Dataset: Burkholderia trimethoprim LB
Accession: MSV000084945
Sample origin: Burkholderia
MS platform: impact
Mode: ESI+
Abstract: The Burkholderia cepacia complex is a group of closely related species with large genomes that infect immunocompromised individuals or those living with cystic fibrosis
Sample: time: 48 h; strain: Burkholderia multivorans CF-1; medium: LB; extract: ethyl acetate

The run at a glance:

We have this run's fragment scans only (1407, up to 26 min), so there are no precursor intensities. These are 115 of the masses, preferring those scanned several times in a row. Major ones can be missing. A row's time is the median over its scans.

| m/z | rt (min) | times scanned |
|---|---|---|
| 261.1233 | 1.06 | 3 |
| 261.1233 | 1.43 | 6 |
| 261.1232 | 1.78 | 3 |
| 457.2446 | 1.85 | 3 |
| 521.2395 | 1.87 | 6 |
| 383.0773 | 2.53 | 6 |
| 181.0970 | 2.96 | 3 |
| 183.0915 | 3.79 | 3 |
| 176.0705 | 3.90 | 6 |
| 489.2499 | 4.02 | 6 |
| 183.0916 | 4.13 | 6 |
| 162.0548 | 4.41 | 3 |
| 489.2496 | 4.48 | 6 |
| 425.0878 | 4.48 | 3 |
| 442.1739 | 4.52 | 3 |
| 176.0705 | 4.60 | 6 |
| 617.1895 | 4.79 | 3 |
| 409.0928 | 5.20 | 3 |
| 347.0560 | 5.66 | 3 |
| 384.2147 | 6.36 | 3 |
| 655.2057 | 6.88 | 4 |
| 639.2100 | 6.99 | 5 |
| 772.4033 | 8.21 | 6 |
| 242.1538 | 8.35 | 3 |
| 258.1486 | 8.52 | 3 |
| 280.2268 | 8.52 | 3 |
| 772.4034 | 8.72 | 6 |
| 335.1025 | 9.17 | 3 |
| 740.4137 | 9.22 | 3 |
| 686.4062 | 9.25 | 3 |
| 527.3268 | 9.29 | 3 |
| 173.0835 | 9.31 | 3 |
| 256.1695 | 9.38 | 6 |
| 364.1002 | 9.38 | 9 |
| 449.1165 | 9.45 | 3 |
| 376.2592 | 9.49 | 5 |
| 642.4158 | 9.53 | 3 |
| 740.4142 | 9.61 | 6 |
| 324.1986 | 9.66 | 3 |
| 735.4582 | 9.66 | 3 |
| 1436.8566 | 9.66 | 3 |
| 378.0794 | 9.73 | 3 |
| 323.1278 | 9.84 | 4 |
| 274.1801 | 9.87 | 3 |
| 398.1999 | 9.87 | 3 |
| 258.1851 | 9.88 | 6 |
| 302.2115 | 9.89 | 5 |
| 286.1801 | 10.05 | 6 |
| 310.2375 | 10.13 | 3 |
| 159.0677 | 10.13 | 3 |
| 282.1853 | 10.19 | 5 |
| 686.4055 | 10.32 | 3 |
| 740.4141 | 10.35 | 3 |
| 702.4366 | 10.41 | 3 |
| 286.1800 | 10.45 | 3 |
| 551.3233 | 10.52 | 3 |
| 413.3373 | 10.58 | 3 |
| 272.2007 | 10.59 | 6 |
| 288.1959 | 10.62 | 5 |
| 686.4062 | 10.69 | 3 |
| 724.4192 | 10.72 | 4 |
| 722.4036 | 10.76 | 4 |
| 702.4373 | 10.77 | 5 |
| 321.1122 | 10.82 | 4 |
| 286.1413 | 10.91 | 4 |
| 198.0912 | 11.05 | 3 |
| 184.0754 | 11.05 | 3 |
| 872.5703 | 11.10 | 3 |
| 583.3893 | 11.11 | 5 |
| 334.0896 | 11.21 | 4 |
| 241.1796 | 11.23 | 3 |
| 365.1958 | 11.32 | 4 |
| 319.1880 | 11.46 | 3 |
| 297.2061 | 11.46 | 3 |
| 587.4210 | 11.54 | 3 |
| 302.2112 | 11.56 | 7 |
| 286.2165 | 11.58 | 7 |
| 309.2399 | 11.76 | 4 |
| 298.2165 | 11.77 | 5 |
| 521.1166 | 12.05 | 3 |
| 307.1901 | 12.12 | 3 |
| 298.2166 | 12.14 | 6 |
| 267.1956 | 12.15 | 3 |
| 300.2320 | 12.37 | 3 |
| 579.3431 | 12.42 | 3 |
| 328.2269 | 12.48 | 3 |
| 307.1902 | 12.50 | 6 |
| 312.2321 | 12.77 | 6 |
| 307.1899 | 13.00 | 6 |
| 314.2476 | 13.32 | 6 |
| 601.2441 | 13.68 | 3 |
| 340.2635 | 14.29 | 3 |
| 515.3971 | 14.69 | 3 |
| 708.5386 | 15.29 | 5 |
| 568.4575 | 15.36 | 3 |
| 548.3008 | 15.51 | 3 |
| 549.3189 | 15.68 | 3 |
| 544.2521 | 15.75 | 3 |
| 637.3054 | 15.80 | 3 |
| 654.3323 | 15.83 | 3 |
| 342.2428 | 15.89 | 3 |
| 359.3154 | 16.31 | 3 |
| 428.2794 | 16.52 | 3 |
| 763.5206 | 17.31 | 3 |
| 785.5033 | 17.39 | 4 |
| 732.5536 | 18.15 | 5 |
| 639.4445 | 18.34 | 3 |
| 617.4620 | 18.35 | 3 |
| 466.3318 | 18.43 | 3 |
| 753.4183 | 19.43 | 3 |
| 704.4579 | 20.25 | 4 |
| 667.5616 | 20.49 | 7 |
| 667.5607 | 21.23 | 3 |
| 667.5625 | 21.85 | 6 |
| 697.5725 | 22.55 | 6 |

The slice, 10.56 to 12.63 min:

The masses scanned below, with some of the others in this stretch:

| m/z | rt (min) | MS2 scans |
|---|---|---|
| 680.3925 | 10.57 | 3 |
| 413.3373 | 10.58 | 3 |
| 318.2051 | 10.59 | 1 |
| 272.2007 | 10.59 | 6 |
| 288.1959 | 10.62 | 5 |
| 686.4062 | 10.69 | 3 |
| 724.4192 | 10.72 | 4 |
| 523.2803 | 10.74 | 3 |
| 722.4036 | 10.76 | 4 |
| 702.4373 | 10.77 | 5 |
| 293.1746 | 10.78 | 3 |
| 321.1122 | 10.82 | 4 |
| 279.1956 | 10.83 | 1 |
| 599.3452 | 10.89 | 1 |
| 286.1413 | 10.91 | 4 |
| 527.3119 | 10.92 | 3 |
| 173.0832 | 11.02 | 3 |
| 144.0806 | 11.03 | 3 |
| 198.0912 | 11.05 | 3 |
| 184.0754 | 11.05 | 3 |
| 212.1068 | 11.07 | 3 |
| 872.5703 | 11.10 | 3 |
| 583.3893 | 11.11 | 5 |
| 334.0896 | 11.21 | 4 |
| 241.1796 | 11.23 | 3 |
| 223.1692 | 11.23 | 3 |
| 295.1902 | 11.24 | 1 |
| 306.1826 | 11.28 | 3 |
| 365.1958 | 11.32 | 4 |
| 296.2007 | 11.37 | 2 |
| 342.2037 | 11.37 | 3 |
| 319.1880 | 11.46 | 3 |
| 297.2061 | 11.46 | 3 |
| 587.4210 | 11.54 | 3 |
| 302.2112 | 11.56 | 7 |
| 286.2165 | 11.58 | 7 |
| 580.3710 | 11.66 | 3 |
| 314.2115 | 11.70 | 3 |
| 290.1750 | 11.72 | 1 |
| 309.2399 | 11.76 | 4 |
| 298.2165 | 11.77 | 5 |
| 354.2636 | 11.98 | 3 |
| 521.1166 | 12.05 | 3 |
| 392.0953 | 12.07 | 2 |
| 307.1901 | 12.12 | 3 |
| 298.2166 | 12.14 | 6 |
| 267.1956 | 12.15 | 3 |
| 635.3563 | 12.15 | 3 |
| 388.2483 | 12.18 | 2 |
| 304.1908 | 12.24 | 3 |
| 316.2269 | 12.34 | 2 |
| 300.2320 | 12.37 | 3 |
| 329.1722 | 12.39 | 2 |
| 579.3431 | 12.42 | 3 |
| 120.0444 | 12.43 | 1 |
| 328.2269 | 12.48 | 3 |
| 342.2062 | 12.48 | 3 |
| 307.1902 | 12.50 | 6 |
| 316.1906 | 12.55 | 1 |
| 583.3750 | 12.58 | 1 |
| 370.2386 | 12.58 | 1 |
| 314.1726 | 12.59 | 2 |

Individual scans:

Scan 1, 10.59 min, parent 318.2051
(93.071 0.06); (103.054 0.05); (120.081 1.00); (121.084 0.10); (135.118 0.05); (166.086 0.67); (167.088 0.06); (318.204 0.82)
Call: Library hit: CCCCCCCCCC(=O)N=C(Cc1ccccc1)C(=O)O; C19H27NO3; [M+H]+. Could also be FA 10:1 amide of phenylalanine.
Fragment ions:
  103.054 = C8H7+
  120.081 = C8H10N+
  135.118 = C10H15+
  166.086 = C9H12NO2+
  318.204 = C19H28NO3+ precursor

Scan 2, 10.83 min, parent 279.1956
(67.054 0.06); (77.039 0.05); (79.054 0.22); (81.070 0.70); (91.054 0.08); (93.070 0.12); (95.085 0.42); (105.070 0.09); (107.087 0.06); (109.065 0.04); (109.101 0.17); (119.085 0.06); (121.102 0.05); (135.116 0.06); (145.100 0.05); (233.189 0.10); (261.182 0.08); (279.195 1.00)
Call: Composition C17H27O3+; not identified further.
Fragment ions:
  67.054 = C5H7+
  77.039 = C6H5+
  79.054 = C6H7+
  81.070 = C6H9+
  91.054 = C7H7+
  93.070 = C7H9+
  95.085 = C7H11+
  105.070 = C8H9+
  109.065 = C7H9O+
  109.101 = C8H13+
  119.085 = C9H11+
  121.102 = C9H13+
  135.116 = C10H15+
  233.189 = C16H25O+ loss of CH2O2
  279.195 = C17H27O3+ precursor

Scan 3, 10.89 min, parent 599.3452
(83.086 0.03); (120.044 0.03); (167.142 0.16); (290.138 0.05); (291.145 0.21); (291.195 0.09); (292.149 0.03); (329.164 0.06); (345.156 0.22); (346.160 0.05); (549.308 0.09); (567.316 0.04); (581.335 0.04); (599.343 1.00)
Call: Losses from the precursor: H2O to 581.335. Fragments with one fitting formula: 83.086 C6H11+. No formula scored well. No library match.

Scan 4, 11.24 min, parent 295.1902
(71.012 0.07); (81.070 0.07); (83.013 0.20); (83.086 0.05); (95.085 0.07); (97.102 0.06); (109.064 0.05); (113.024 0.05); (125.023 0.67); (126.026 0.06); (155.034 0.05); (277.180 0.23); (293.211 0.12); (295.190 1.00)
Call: Likely formula C17H26O4 ([M+H]+, ion C17H27O4+).
Fragment ions:
  71.012 = C3H3O2+
  81.070 = C6H9+
  83.013 = C4H3O2+
  83.086 = C6H11+
  95.085 = C7H11+
  97.102 = C7H13+
  109.064 = C7H9O+
  113.024 = C5H5O3+
  125.023 = C6H5O3+
  155.034 = C7H7O4+
  277.180 = C17H25O3+ loss of H2O
  295.190 = C17H27O4+ precursor

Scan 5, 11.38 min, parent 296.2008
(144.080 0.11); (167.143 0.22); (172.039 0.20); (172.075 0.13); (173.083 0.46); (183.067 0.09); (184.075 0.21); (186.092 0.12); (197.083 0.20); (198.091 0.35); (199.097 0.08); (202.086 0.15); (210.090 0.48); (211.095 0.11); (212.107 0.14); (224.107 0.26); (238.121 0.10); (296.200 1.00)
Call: Fragments with one fitting formula: 172.075 C11H10NO+, 167.143 C11H19O+, 144.080 C10H10N+. No formula scored well. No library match.

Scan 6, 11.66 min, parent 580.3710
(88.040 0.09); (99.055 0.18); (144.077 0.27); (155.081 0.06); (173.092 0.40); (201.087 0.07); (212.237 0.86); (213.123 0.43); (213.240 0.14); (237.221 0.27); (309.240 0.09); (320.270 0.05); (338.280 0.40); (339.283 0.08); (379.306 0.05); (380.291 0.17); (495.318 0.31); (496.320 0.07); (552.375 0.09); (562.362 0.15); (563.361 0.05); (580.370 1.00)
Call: Losses from the precursor: CO to 552.375. Fragments with one fitting formula: 173.092 C7H13N2O3+, 155.081 C7H11N2O2+, 144.077 C5H10N3O2+, 99.055 C4H7N2O+. Tentative formulas, best first: C29H50N5O7+, score 0.16. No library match.

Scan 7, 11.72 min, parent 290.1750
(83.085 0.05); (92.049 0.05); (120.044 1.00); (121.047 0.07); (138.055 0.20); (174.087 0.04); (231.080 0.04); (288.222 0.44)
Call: Tentative composition C17H24NO3+.
Fragment ions:
  83.085 = C6H11+
  92.049 = C6H6N+
  120.044 = C7H6NO+
  138.055 = C7H8NO2+

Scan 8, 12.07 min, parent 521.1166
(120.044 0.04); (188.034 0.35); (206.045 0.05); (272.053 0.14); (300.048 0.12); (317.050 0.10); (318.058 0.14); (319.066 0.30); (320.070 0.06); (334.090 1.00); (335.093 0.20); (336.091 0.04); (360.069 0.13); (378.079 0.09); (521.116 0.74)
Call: Tentative composition C30H21N2O5S+.
Fragment ions:
  120.044 = C7H6NO+
  188.034 = C10H6NO3+
  206.045 = C10H8NO4+
  272.053 = C18H10NS+
  300.048 = C19H10NOS+
  317.050 = C19H11NO2S+•
  318.058 = C19H12NO2S+
  319.066 = C19H13NO2S+•
  334.090 = C20H16NO2S+
  360.069 = C21H14NO3S+
  378.079 = C21H16NO4S+
  521.116 = C30H21N2O5S+ precursor

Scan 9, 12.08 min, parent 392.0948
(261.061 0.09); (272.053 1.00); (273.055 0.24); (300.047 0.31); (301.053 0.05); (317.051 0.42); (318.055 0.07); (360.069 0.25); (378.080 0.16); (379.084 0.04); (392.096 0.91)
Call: Tentative composition C22H18NO4S+.
Chance of each structure for C22H17NO4S [M+H]+:
  0.09 COC(=O)C(C(=O)OC)c1cc2ccccc2cc1-c1nc2ccccc2s1
  0.08 dimethyl 1-dibenzothiophen-3-ylazepine-2,3-dicarboxylate, COC(=O)C1=C(C(=O)OC)N(c2ccc3c(c2)sc2ccccc23)C=CC=C1
  0.83 something else
Fragment ions:
  272.053 = C18H10NS+
  300.047 = C19H10NOS+ loss of C3H8O3
  317.051 = C19H11NO2S+•
  360.069 = C21H14NO3S+ loss of CH4O
  378.080 = C21H16NO4S+ loss of CH2
  392.096 = C22H18NO4S+ precursor

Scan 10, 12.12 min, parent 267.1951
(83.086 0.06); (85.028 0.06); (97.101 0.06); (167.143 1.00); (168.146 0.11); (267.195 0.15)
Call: Likely formula C16H26O3 ([M+H]+, ion C16H27O3+).
Fragment ions:
  83.086 = C6H11+
  85.028 = C4H5O2+
  97.101 = C7H13+
  167.143 = C11H19O+
  267.195 = C16H27O3+ precursor

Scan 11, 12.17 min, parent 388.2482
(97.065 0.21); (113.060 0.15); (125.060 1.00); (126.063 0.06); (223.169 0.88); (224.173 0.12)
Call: Tentative composition C23H34NO4+.
Fragment ions:
  97.065 = C6H9O+
  113.060 = C6H9O2+
  125.060 = C7H9O2+
  223.169 = C14H23O2+

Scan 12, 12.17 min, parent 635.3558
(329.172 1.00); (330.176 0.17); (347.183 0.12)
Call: Tentative composition C36H52NaO8+.
Fragment ions:
  329.172 = C18H26NaO4+
  347.183 = C18H28NaO5+

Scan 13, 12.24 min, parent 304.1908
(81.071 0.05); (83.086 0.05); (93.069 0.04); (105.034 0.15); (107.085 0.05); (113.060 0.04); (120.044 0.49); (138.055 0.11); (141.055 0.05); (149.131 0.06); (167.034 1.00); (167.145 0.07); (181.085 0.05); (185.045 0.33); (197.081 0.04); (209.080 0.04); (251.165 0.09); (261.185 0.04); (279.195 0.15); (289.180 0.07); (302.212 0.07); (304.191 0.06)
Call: Fragments with one fitting formula: 141.055 C7H9O3+, 138.055 C7H8NO2+. No formula scored well. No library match.

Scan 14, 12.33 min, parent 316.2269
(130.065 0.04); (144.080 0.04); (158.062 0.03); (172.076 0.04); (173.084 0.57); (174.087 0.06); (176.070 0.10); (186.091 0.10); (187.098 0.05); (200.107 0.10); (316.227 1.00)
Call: Likely formula C20H29NO2 ([M+H]+, ion C20H30NO2+). Class: Quinolines and derivatives.
Chance of each structure for C20H29NO2 [M+H]+:
  0.25 2-decyl-1-hydroxy-3-methylquinolin-4-one, CCCCCCCCCCc1c(C)c(=O)c2ccccc2n1O
  0.07 3-decyl-1-hydroxy-2-methylquinolin-4-one, CCCCCCCCCCc1c(C)n(O)c2ccccc2c1=O
  0.06 1-methoxy-3-methyl-2-nonylquinolin-4-one, CCCCCCCCCc1c(C)c(=O)c2ccccc2n1OC
  0.62 something else
Fragment ions:
  130.065 = C9H8N+
  144.080 = C10H10N+
  172.076 = C11H10NO+
  173.084 = C11H11NO+•
  176.070 = C10H10NO2+
  186.091 = C12H12NO+
  200.107 = C13H14NO+
  316.227 = C20H30NO2+ precursor

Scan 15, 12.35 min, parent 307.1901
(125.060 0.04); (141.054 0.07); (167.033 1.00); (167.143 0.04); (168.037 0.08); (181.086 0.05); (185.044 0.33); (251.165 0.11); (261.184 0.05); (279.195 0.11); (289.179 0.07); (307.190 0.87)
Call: Likely formula C18H26O4 ([M+H]+, ion C18H27O4+).
Chance of each structure for C18H26O4 [M+H]+:
  0.20 1-(2-hydroxy-5-propanoylfuran-3-yl)-2-methyldec-2-en-1-one, CCCCCCCC=C(C)C(=O)c1cc(C(=O)CC)oc1O
  0.17 Iso-malleicyprol, CCCCCCCC=C(C)C(=O)c1cc(C2(O)CC2)oc1O
  0.63 something else
Fragment ions:
  125.060 = C7H9O2+
  141.054 = C7H9O3+
  167.033 = C8H7O4+
  167.143 = C11H19O+
  181.086 = C10H13O3+
  251.165 = C15H23O3+ loss of C3H4O
  261.184 = C17H25O2+ loss of CH2O2
  279.195 = C17H27O3+ loss of CO
  289.179 = C18H25O3+ loss of H2O
  307.190 = C18H27O4+ precursor

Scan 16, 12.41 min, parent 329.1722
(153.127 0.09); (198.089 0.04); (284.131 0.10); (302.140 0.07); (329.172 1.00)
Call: Composition C18H26NaO4+; not identified further. This ion alone may not settle the call.

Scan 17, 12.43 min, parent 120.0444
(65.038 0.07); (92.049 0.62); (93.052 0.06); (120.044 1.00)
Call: [M+H-H2O]+ of C7H7NO2; probably 2-Aminobenzoic acid, Nc1ccccc1C(=O)O or a near isomer.
Chance of each structure for C7H7NO2 [M+H-H2O]+:
  0.47 2-Aminobenzoic acid, Nc1ccccc1C(=O)O
  0.53 something else
Fragment ions:
  65.038 = C5H5+ loss of C2HNO
  92.049 = C6H6N+ loss of CO
  120.044 = C7H6NO+ precursor

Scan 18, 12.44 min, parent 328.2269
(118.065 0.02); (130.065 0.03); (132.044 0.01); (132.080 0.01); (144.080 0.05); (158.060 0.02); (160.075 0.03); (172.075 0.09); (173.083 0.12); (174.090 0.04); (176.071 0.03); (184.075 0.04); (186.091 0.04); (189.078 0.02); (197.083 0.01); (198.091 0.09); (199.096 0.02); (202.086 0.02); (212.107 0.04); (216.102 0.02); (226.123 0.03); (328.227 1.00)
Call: Fragments with one fitting formula: 160.075 C10H10NO+, 158.060 C10H8NO+, 144.080 C10H10N+, 132.080 C9H10N+, 132.044 C8H6NO+, 130.065 C9H8N+, 118.065 C8H8N+. Possible markers: 130.065 (indole methylene). No formula scored well. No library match.

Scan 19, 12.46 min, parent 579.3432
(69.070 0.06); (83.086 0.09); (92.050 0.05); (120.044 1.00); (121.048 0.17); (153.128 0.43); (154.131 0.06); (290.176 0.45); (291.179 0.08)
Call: Tentative composition C34H47N2O6+.
Fragment ions:
  69.070 = C5H9+
  83.086 = C6H11+
  92.050 = C6H6N+
  120.044 = C7H6NO+
  153.128 = C10H17O+

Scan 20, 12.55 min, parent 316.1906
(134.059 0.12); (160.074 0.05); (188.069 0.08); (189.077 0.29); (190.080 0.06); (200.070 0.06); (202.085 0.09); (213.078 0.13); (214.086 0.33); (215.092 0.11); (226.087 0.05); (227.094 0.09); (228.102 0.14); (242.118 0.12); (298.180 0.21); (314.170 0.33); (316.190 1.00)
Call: Likely formula C19H25NO3 ([M+H]+, ion C19H26NO3+).
Fragment ions:
  134.059 = C8H8NO+
  189.077 = C11H11NO2+•
  200.070 = C12H10NO2+
  213.078 = C13H11NO2+•
  214.086 = C13H12NO2+
  227.094 = C14H13NO2+•
  228.102 = C14H14NO2+ loss of C5H12O
  242.118 = C15H16NO2+ loss of C4H10O
  298.180 = C19H24NO2+ loss of H2O
  316.190 = C19H26NO3+ precursor

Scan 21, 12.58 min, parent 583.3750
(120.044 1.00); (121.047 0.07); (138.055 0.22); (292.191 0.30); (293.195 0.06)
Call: Tentative composition C34H51N2O6+.
Fragment ions:
  120.044 = C7H6NO+
  138.055 = C7H8NO2+
  292.191 = C17H26NO3+

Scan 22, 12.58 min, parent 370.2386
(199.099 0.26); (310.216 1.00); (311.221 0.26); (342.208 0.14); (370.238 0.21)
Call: Composition C23H32NO3+; not identified further.
Chance of each structure for C23H31NO3 [M+H]+:
  0.13 Norgestimate, C#CC1(OC(C)=O)CCC2C3CCC4=CC(=NO)CCC4C3CCC21CC
  0.87 something else
Fragment ions:
  199.099 = C13H13NO+•
  310.216 = C21H28NO+ loss of C2H4O2
  370.238 = C23H32NO3+ precursor

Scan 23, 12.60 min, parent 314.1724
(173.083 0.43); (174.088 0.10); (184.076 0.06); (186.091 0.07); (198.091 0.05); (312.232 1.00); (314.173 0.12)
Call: Composition C17H25NNaO3+; not identified further. This scan alone may not settle the call. Some main peaks are unassigned, so the spectrum may be mixed.

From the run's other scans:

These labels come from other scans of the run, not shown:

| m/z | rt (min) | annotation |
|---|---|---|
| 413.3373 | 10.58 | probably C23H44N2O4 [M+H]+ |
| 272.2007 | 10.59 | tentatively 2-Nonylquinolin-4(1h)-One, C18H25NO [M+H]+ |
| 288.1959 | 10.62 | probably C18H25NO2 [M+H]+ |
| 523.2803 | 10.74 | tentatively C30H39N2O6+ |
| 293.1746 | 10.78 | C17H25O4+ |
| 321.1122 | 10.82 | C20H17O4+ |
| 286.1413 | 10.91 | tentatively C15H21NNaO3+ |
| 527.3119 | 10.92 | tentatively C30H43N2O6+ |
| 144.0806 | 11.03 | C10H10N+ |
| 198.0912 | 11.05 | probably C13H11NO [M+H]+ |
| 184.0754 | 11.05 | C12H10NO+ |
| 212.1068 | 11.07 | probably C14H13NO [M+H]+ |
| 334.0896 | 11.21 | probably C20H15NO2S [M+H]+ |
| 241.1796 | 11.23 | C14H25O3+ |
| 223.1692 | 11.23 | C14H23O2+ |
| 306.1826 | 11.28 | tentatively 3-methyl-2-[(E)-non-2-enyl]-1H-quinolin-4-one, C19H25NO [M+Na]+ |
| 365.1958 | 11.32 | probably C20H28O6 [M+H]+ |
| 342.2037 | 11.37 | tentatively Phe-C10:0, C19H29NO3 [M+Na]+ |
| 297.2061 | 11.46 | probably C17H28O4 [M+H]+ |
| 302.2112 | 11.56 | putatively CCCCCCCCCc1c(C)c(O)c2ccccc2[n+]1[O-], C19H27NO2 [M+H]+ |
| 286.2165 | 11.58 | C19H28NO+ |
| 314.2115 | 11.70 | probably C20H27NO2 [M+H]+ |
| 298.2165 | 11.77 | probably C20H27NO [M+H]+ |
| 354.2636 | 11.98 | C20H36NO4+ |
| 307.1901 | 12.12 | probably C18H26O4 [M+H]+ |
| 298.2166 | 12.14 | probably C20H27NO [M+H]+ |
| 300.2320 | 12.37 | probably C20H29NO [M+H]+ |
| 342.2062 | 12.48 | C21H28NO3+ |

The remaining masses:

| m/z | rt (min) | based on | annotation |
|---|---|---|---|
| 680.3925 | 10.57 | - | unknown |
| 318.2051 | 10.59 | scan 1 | putatively CCCCCCCCCC(=O)N=C(Cc1ccccc1)C(=O)O or an isomer, C19H27NO3 [M+H]+ |
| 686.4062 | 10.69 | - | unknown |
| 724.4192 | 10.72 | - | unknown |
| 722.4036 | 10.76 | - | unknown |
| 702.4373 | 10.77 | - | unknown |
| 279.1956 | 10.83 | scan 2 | C17H27O3+ |
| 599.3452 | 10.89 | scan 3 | unknown |
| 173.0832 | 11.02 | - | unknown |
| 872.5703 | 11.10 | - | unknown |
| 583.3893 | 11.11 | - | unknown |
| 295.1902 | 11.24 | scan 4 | probably C17H26O4 [M+H]+ |
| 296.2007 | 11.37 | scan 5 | unknown |
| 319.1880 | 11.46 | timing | probably [M+Na]+ of the molecule that gives 297.2061 (C17H28O4) |
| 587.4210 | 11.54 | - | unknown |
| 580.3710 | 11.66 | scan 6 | unknown |
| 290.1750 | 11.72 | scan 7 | tentatively C17H24NO3+ |
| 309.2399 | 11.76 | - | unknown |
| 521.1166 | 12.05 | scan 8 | tentatively C30H21N2O5S+ |
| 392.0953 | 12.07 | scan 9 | tentatively C22H18NO4S+ |
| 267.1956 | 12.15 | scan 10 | probably C16H26O3 [M+H]+ |
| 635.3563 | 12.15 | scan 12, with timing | probably [2M+Na]+ of the molecule that gives 307.1901 (C18H26O4) |
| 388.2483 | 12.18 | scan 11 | tentatively C23H34NO4+ |
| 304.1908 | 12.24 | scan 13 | unknown |
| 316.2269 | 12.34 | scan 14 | probably C20H29NO2 [M+H]+ |
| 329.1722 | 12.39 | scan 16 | probably C18H26NaO4+ |
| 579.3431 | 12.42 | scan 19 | tentatively C34H47N2O6+ |
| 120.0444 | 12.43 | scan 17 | likely 2-Aminobenzoic acid or an isomer, C7H7NO2 [M+H-H2O]+ |
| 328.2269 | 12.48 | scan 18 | unknown |
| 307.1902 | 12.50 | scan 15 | probably C18H26O4 [M+H]+ |
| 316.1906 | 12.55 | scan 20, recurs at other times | probably C19H25NO3 [M+H]+ (perhaps background, or a peak's tail) |
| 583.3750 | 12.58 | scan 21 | tentatively C34H51N2O6+ |
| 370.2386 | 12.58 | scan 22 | C23H32NO3+ |
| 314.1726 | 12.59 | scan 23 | probably C17H25NNaO3+ (the spectrum may be mixed) |

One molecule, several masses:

- At 11.46 min, 2 masses probably come from one molecule, C17H28O4: 297.2061 [M+H]+ and 319.1880 [M+Na]+.
- At 12.12 min, 2 masses probably come from one molecule, C18H26O4: 307.1901 [M+H]+ and 635.3563 [2M+Na]+.